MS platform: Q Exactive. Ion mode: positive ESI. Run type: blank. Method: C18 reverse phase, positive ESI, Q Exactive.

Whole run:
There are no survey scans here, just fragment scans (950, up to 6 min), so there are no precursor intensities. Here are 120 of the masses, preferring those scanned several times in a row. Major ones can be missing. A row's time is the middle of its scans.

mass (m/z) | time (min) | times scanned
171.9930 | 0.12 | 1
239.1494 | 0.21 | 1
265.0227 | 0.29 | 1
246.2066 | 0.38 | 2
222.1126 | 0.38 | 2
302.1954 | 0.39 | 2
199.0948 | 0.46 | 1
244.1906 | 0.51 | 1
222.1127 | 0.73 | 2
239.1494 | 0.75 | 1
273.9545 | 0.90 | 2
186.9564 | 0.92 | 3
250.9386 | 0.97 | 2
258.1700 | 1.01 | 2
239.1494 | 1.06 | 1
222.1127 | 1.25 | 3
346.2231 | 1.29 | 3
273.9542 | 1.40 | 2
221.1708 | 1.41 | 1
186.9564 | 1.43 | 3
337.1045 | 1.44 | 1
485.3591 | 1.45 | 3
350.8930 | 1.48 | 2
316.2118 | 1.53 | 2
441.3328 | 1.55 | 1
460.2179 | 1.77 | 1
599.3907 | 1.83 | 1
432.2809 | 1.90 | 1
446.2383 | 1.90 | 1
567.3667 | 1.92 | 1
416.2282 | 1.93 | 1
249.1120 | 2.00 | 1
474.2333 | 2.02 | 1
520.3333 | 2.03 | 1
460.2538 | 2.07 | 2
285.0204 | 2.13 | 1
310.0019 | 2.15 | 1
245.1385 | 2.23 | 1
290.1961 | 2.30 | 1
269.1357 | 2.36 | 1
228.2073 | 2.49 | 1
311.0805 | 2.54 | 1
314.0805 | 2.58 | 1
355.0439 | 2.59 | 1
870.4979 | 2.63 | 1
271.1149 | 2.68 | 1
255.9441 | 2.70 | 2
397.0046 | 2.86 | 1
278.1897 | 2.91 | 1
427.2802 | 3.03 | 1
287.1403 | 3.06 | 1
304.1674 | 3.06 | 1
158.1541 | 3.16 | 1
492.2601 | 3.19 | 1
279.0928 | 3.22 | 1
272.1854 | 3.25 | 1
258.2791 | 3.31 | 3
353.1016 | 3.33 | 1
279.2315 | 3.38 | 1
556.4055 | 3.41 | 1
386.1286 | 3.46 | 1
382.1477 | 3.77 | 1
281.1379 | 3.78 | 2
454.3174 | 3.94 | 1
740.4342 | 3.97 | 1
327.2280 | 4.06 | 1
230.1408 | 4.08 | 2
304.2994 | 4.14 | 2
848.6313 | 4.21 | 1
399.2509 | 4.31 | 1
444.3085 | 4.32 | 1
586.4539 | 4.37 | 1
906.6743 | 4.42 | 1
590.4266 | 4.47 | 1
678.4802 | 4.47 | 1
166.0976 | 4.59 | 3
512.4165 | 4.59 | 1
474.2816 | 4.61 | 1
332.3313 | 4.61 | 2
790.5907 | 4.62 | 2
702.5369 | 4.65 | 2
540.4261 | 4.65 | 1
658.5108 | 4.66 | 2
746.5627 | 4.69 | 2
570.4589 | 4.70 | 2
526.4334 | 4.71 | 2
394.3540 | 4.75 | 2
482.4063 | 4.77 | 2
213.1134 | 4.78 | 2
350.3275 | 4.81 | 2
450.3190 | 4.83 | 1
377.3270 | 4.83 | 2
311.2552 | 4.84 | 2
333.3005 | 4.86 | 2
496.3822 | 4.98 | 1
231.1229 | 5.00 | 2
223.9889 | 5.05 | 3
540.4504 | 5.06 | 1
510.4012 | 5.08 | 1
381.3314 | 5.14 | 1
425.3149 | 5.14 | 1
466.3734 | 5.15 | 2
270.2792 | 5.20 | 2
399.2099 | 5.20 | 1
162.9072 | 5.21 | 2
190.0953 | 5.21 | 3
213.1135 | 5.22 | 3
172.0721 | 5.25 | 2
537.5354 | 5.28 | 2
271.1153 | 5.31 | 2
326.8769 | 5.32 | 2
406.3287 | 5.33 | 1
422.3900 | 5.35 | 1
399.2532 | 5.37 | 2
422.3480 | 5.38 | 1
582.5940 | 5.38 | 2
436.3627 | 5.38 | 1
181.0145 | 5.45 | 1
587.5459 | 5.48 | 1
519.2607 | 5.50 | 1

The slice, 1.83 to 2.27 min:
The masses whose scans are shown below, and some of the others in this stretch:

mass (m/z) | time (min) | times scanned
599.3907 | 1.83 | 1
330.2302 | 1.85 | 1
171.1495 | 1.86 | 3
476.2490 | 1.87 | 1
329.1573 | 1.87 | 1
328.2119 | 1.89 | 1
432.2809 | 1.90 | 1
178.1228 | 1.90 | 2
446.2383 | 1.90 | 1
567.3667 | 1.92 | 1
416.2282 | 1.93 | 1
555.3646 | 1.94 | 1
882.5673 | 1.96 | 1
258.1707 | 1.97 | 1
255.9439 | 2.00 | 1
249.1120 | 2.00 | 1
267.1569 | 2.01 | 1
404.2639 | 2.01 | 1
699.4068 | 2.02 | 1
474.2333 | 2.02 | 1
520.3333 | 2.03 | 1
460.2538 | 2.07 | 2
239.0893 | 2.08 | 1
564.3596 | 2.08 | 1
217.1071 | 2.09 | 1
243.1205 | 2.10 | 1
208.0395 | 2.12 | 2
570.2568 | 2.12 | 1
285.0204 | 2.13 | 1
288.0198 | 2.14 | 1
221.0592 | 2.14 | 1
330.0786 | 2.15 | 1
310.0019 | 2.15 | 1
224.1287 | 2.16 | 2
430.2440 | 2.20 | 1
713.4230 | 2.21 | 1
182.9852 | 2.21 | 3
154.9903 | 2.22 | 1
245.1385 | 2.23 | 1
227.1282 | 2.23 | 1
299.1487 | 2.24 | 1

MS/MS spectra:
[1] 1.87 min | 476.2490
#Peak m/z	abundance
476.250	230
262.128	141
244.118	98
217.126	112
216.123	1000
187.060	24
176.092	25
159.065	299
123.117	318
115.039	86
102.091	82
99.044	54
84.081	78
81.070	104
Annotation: Low-mass fragments fit 123.117 C9H15+, 115.039 C5H7O3+, 84.081 C5H10N+, 81.070 C6H9+. Candidate ion formulas, none certain: C22H38NO10+ 0.38. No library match.

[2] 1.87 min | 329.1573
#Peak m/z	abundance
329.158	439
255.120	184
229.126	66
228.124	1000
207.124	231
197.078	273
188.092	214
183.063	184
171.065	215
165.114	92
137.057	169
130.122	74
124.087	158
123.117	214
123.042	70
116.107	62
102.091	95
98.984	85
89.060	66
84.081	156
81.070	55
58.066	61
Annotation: Low-mass fragments fit 123.117 C9H15+, 89.060 C4H9O2+, 84.081 C5H10N+, 81.070 C6H9+, 58.066 C3H8N+. No formula scored well. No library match.

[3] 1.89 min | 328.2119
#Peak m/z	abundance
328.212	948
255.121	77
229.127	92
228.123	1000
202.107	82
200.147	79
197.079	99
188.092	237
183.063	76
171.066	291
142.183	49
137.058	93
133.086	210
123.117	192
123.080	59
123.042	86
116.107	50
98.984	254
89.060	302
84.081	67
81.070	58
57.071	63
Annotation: Low-mass fragments fit 123.117 C9H15+, 89.060 C4H9O2+, 84.081 C5H10N+, 81.070 C6H9+, 57.071 C4H9+. Candidate ion formulas, none certain: C17H30NO5+ 0.29. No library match.

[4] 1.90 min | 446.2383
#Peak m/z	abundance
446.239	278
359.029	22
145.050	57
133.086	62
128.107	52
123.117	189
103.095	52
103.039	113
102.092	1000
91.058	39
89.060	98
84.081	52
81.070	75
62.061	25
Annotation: Low-mass fragments fit 123.117 C9H15+, 103.039 C4H7O3+, 89.060 C4H9O2+, 84.081 C5H10N+, 81.070 C6H9+. Candidate ion formulas, none certain: C21H36NO9+ 0.40. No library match.

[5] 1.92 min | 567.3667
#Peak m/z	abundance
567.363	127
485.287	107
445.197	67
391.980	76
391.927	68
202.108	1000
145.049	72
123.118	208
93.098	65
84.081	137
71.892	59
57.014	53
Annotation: Ion C30H51N2O8+, likely [M+H]+ of C30H50N2O8; structure open. Confidence 0.84.
Peak formulas, by exact mass: 567.363 = C30H51N2O8+ (precursor) | 202.108 = C9H16NO4+ | 145.049 = C6H9O4+ | 123.118 = C9H15+ | 84.081 = C5H10N+

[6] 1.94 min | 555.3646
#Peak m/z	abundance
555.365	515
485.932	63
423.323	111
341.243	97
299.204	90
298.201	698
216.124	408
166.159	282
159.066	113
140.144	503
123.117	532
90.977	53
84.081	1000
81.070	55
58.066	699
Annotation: Ion C29H51N2O8+, likely [M+H]+ of C29H50N2O8; structure open. Confidence 0.89.
Peak formulas, by exact mass: 555.365 = C29H51N2O8+ (precursor) | 423.323 = C24H43N2O4+ | 341.243 = C18H33N2O4+ | 298.201 = C16H28NO4+ | 216.124 = C10H18NO4+ | 166.159 = C11H20N+ | 159.066 = C7H11O4+ | 140.144 = C9H18N+ | 123.117 = C9H15+ | 84.081 = C5H10N+ | 81.070 = C6H9+ | 58.066 = C3H8N+

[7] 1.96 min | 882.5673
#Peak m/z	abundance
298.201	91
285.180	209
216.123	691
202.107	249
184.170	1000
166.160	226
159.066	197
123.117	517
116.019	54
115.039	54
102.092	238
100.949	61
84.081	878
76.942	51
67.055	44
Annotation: Low-mass fragments fit 166.160 C11H20N+, 123.117 C9H15+, 115.039 C5H7O3+, 84.081 C5H10N+. No formula scored well. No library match.

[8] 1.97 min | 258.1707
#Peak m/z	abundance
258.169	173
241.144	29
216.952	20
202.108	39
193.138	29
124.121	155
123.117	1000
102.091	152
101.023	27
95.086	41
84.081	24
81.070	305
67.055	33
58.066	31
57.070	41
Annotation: Ion C13H24NO4+, likely [M+NH4]+ of C13H20O4; structure open. Confidence 0.81.
Peak formulas, by exact mass: 258.169 = C13H24NO4+ (precursor) | 123.117 = C9H15+ | 95.086 = C7H11+ | 81.070 = C6H9+ | 57.070 = C4H9+

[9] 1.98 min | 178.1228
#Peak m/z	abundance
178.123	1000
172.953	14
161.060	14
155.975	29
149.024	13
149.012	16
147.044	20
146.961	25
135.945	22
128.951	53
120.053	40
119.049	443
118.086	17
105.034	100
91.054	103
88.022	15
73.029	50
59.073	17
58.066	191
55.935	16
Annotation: Likely trimethyl(phenacyl)azanium, C[N+](C)(C)CC(=O)c1ccccc1 (C11H16NO, [M]+). Confidence 0.77.
Chance of each structure for C11H16NO [M]+: 77% trimethyl(phenacyl)azanium, C[N+](C)(C)CC(=O)c1ccccc1 | 23% something else
Peak formulas, by exact mass: 178.123 = C11H16NO+ (precursor) | 119.049 = C8H7O+ from *CC(=O)c1ccccc1 | 105.034 = C7H5O+ benzoyl | 91.054 = C7H7+ | 58.066 = C3H8N+ dimethyliminium

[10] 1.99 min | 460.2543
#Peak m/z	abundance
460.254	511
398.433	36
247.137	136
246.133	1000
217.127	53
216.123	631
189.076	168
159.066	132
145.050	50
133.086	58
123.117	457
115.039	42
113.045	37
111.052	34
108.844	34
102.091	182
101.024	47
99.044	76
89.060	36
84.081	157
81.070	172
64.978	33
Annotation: Ion C22H38NO9+, likely [M+H]+ of C22H37NO9; structure open. Confidence 0.85.
Chance of each structure for C22H37NO9 [M+H]+: 20% COC(=O)CCC(=O)OC1CC(C)(C)N(CCOC(=O)CCC(=O)OCCO)C(C)(C)C1 (in silico) | 80% something else
Peak formulas, by exact mass: 460.254 = C22H38NO9+ (precursor) | 246.133 = C11H20NO5+ | 216.123 = C10H18NO4+ | 189.076 = C8H13O5+ | 159.066 = C7H11O4+ | 145.050 = C6H9O4+ | 133.086 = C6H13O3+ | 123.117 = C9H15+ | 115.039 = C5H7O3+ | 102.091 = C5H12NO+ | 101.024 = C4H5O3+ | 99.044 = C5H7O2+ | 84.081 = C5H10N+ | 81.070 = C6H9+

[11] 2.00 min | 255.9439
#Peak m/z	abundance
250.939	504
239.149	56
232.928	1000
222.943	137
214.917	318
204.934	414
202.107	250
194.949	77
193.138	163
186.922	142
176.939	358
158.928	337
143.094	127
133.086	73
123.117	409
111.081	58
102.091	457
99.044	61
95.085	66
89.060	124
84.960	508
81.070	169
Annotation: Likely inorganic or metal-containing ion. A better scan would help confirm this. Confidence 0.78.

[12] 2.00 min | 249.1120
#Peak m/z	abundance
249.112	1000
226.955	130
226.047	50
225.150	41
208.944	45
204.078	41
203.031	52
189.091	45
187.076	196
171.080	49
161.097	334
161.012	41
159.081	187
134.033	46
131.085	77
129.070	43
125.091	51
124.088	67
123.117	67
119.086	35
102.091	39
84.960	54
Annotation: Ion C14H17O4+, likely [M+H]+ of C14H16O4; structure open. Confidence 0.72.
Chance of each structure for C14H16O4 [M+H]+: 35% COC(=O)C1(C)CCc2cc(OC)ccc2C1=O | 8% COC(=O)C1(C)CCc2ccc(OC)cc2C1=O | 4% CC(=O)C=CC1C2CCC(=O)C3OC(=O)C1(C)C32 | 53% something else
Peak formulas, by exact mass: 249.112 = C14H17O4+ (precursor) | 204.078 = C12H12O3+• | 189.091 = C12H13O2+ | 187.076 = C12H11O2+ | 171.080 = C12H11O+ | 161.097 = C11H13O+ | 159.081 = C11H11O+ | 131.085 = C10H11+ | 129.070 = C10H9+ | 119.086 = C9H11+

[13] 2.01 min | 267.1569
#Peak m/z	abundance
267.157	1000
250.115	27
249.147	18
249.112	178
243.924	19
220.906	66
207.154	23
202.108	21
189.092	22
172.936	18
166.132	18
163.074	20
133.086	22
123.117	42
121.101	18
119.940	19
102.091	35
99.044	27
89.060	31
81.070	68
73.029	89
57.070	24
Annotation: Best ion formula, uncertain: C13H24NaO4+. A better scan would help confirm this.

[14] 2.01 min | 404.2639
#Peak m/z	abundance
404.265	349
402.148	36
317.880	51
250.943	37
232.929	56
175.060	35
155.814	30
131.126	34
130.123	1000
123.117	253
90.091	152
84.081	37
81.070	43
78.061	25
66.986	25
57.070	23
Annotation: Best ion formula, uncertain: C20H38NO7+. Confidence 0.61.
Peak formulas, by exact mass: 404.265 = C20H38NO7+ (precursor) | 130.123 = C7H16NO+ | 123.117 = C9H15+ | 90.091 = C4H12NO+ | 81.070 = C6H9+

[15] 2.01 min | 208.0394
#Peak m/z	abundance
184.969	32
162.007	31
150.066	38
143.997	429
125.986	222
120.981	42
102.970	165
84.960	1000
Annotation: Reads as calcium adduct ion (CaC7H10N3O2+). Confidence 0.80.

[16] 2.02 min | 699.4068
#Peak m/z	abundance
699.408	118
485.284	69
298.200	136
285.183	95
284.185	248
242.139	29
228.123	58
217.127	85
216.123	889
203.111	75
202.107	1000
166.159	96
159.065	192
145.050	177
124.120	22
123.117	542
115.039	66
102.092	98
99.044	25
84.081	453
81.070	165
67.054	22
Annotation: Low-mass fragments fit 166.159 C11H20N+, 123.117 C9H15+, 115.039 C5H7O3+, 84.081 C5H10N+, 81.070 C6H9+. No formula scored well. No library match.

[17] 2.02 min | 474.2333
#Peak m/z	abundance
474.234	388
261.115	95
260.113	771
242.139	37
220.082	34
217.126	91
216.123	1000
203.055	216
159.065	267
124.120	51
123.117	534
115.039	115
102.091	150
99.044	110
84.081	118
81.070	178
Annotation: Best ion formula, uncertain: C22H36NO10+. Confidence 0.70.
Peak formulas, by exact mass: 474.234 = C22H36NO10+ (precursor) | 260.113 = C11H18NO6+ | 216.123 = C10H18NO4+ | 203.055 = C8H11O6+ | 159.065 = C7H11O4+ | 123.117 = C9H15+ | 115.039 = C5H7O3+ | 102.091 = C5H12NO+ | 99.044 = C5H7O2+ | 84.081 = C5H10N+ | 81.070 = C6H9+

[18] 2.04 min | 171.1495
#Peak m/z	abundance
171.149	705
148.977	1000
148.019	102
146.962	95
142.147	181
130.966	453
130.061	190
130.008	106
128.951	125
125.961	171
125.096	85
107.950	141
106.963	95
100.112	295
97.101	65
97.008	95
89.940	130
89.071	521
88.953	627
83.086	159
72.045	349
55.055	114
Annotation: Ion C9H19N2O+, likely [M+H]+ of C9H18N2O; structure open. Some main peaks are unassigned, so the spectrum may be mixed.

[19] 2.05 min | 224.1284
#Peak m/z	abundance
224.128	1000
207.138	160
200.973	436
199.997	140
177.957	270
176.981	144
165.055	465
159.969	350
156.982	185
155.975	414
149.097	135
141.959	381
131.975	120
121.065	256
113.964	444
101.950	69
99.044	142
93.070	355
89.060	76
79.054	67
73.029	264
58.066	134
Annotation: The ion is C12H18NO3+. A better scan would help confirm this. Some main peaks are unassigned, so the spectrum may be mixed.

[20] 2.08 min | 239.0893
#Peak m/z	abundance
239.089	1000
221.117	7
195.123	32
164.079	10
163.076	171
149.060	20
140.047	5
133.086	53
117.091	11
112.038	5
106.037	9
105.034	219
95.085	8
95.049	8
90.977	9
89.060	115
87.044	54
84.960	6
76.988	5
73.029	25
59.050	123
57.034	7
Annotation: Tentatively Lactone G (AA-DEG), O=C1CCCCC(=O)OCCOCCO1 (C10H16O5, [M+Na]+). Another ion of the same compound would help confirm this. Confidence 0.58.
Peak formulas, by exact mass: 239.089 = C10H16NaO5+ (precursor) | 163.076 = C10H11O2+ | 149.060 = C9H9O2+ | 133.086 = C6H13O3+ | 117.091 = C6H13O2+ | 105.034 = C7H5O+ | 89.060 = C4H9O2+ | 87.044 = C4H7O2+ | 73.029 = C3H5O2+ | 59.050 = C3H7O+

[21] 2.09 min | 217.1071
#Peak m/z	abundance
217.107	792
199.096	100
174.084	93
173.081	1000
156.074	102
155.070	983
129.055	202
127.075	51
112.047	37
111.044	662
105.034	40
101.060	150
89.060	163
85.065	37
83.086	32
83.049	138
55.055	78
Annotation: Elutes with scan 20, and the two masses fit one molecule, C10H16O5, as [M+Na]+ there and [M+H]+ here. Tentatively Lactone G (AA-DEG), O=C1CCCCC(=O)OCCOCCO1 (C10H16O5, [M+H]+). Confidence 0.63.
Chance of each structure for C10H16O5 [M+H]+: 63% Lactone G (AA-DEG), O=C1CCCCC(=O)OCCOCCO1 | 37% something else
Peak formulas, by exact mass: 217.107 = C10H17O5+ (precursor) | 199.096 = C10H15O4+ | 173.081 = C8H13O4+ | 155.070 = C8H11O3+ | 129.055 = C6H9O3+ | 127.075 = C7H11O2+ | 111.044 = C6H7O2+ | 101.060 = C5H9O2+ | 89.060 = C4H9O2+ | 83.049 = C5H7O+ | 55.055 = C4H7+

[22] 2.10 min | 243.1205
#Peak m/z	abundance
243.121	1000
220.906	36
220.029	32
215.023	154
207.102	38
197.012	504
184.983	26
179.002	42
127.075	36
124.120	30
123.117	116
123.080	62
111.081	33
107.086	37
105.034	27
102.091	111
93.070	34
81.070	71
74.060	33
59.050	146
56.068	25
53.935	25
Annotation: Low-mass fragments fit 107.086 C8H11+, 93.070 C7H9+, 81.070 C6H9+, 74.060 C3H8NO+, 59.050 C3H7O+. No formula scored well. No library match.

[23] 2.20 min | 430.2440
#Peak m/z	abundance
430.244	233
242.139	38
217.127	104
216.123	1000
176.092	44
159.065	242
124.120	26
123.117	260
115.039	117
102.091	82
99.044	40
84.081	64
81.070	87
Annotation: Likely COC(=O)CCC(=O)OCCN1C(C)(C)CC(OC(=O)CCC(=O)OC)CC1(C)C (C21H35NO8, [M+H]+). Confidence 0.78. Likely class: Carboxylic acids and derivatives.
Chance of each structure for C21H35NO8 [M+H]+: 78% COC(=O)CCC(=O)OCCN1C(C)(C)CC(OC(=O)CCC(=O)OC)CC1(C)C | 22% something else
Peak formulas, by exact mass: 430.244 = C21H36NO8+ (precursor) | 216.123 = C10H18NO4+ | 176.092 = C7H14NO4+ | 159.065 = C7H11O4+ from *CCOC(=O)CCC(=O)OC | 123.117 = C9H15+ | 115.039 = C5H7O3+ from *C(=O)CCC(=O)OC | 102.091 = C5H12NO+ | 99.044 = C5H7O2+ | 84.081 = C5H10N+ tetrahydropyridinium (piperidine type) | 81.070 = C6H9+

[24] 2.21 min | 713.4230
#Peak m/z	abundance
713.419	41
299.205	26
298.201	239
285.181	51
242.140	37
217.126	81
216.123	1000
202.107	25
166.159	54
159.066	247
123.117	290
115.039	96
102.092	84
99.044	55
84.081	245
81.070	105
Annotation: Best ion formula, uncertain: C36H61N2O12+. Confidence 0.67.
Peak formulas, by exact mass: 713.419 = C36H61N2O12+ (precursor) | 298.201 = C16H28NO4+ | 285.181 = C14H25N2O4+ | 216.123 = C10H18NO4+ | 166.159 = C11H20N+ | 159.066 = C7H11O4+ | 123.117 = C9H15+ | 115.039 = C5H7O3+ | 102.092 = C5H12NO+ | 99.044 = C5H7O2+ | 84.081 = C5H10N+ | 81.070 = C6H9+

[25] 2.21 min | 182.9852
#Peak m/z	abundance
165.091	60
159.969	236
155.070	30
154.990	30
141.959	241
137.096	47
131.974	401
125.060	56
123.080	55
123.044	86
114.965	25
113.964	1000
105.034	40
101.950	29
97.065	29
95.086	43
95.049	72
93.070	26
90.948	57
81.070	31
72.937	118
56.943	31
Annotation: Likely inorganic or metal-containing ion. Confidence 0.80.

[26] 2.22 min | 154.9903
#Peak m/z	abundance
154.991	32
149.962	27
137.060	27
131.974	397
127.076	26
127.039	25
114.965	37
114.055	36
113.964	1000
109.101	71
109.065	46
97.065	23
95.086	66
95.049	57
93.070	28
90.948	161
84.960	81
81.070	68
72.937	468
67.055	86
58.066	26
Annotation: Likely inorganic or metal-containing ion. Confidence 0.80.

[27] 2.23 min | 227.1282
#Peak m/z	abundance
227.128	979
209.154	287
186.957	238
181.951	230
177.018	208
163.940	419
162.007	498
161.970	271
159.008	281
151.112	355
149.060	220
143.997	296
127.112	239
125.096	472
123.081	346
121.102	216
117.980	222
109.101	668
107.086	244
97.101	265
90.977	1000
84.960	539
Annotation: Best ion formula, uncertain: C12H19O4+. Some main peaks are unassigned, so the spectrum may be mixed.

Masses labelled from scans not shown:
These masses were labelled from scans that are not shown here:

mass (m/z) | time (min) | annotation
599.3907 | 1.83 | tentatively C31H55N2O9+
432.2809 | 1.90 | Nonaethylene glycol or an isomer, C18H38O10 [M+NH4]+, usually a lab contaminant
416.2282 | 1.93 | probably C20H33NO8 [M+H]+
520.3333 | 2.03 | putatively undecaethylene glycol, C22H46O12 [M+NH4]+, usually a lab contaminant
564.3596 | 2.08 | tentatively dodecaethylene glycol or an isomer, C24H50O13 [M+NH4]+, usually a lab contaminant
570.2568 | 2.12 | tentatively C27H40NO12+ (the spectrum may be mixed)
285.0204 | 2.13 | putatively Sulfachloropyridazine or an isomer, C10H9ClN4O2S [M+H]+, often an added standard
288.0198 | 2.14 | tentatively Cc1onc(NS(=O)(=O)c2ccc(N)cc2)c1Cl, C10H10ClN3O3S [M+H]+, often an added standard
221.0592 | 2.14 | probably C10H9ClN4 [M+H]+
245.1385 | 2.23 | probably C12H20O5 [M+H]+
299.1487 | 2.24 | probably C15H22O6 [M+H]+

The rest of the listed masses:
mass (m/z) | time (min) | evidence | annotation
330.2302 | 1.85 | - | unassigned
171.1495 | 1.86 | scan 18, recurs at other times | probably C9H18N2O [M+H]+ (the spectrum may be mixed) (perhaps background, or a peak's tail)
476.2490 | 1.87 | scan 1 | unassigned
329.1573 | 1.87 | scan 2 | unassigned
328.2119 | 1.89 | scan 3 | unassigned
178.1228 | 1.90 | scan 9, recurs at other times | likely trimethyl(phenacyl)azanium, C11H16NO [M]+ (perhaps background, or a peak's tail)
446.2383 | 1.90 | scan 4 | unassigned
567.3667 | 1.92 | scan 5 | probably C30H50N2O8 [M+H]+
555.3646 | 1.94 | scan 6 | probably C29H50N2O8 [M+H]+
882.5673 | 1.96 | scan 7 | unassigned
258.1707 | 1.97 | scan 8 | probably C13H20O4 [M+NH4]+
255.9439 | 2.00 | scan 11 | probably an inorganic or metal-containing ion
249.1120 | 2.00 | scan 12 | probably C14H16O4 [M+H]+
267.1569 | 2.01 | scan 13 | tentatively C13H24NaO4+
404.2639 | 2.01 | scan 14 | tentatively C20H38NO7+
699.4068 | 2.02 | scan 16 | unassigned
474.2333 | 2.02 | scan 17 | tentatively C22H36NO10+
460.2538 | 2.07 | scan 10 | probably C22H37NO9 [M+H]+
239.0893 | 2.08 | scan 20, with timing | probably [M+Na]+ of the molecule that gives 217.1071 (tentatively Lactone G (AA-DEG)), usually a lab contaminant
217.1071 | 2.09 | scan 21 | tentatively Lactone G (AA-DEG), C10H16O5 [M+H]+, usually a lab contaminant
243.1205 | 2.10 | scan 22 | unassigned
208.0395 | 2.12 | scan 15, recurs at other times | probably a calcium adduct ion (perhaps background, or a peak's tail)
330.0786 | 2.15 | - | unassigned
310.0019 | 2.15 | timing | probably [M+Na]+ of the molecule that gives 288.0198 (tentatively Cc1onc(NS(=O)(=O)c2ccc(N)cc2)c1Cl), often an added standard
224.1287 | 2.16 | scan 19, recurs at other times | probably C12H18NO3+ (the spectrum may be mixed) (perhaps background, or a peak's tail)
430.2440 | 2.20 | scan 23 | likely COC(=O)CCC(=O)OCCN1C(C)(C)CC(OC(=O)CCC(=O)OC)CC1(C)C, C21H35NO8 [M+H]+, usually a lab contaminant
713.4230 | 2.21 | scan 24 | tentatively C36H61N2O12+
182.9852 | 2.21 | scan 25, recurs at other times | probably an inorganic or metal-containing ion (perhaps background, or a peak's tail)
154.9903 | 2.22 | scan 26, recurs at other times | probably an inorganic or metal-containing ion (perhaps background, or a peak's tail)
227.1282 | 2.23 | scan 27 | tentatively C12H19O4+ (the spectrum may be mixed)

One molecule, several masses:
- At 2.09 min, 2 masses probably come from one molecule, tentatively Lactone G (AA-DEG) (C10H16O5), usually a lab contaminant: 217.1071 [M+H]+ and 239.0893 [M+Na]+.
- At 2.14 min, 2 masses probably come from one molecule, tentatively Cc1onc(NS(=O)(=O)c2ccc(N)cc2)c1Cl (C10H10ClN3O3S), often an added standard: 288.0198 [M+H]+ and 310.0019 [M+Na]+.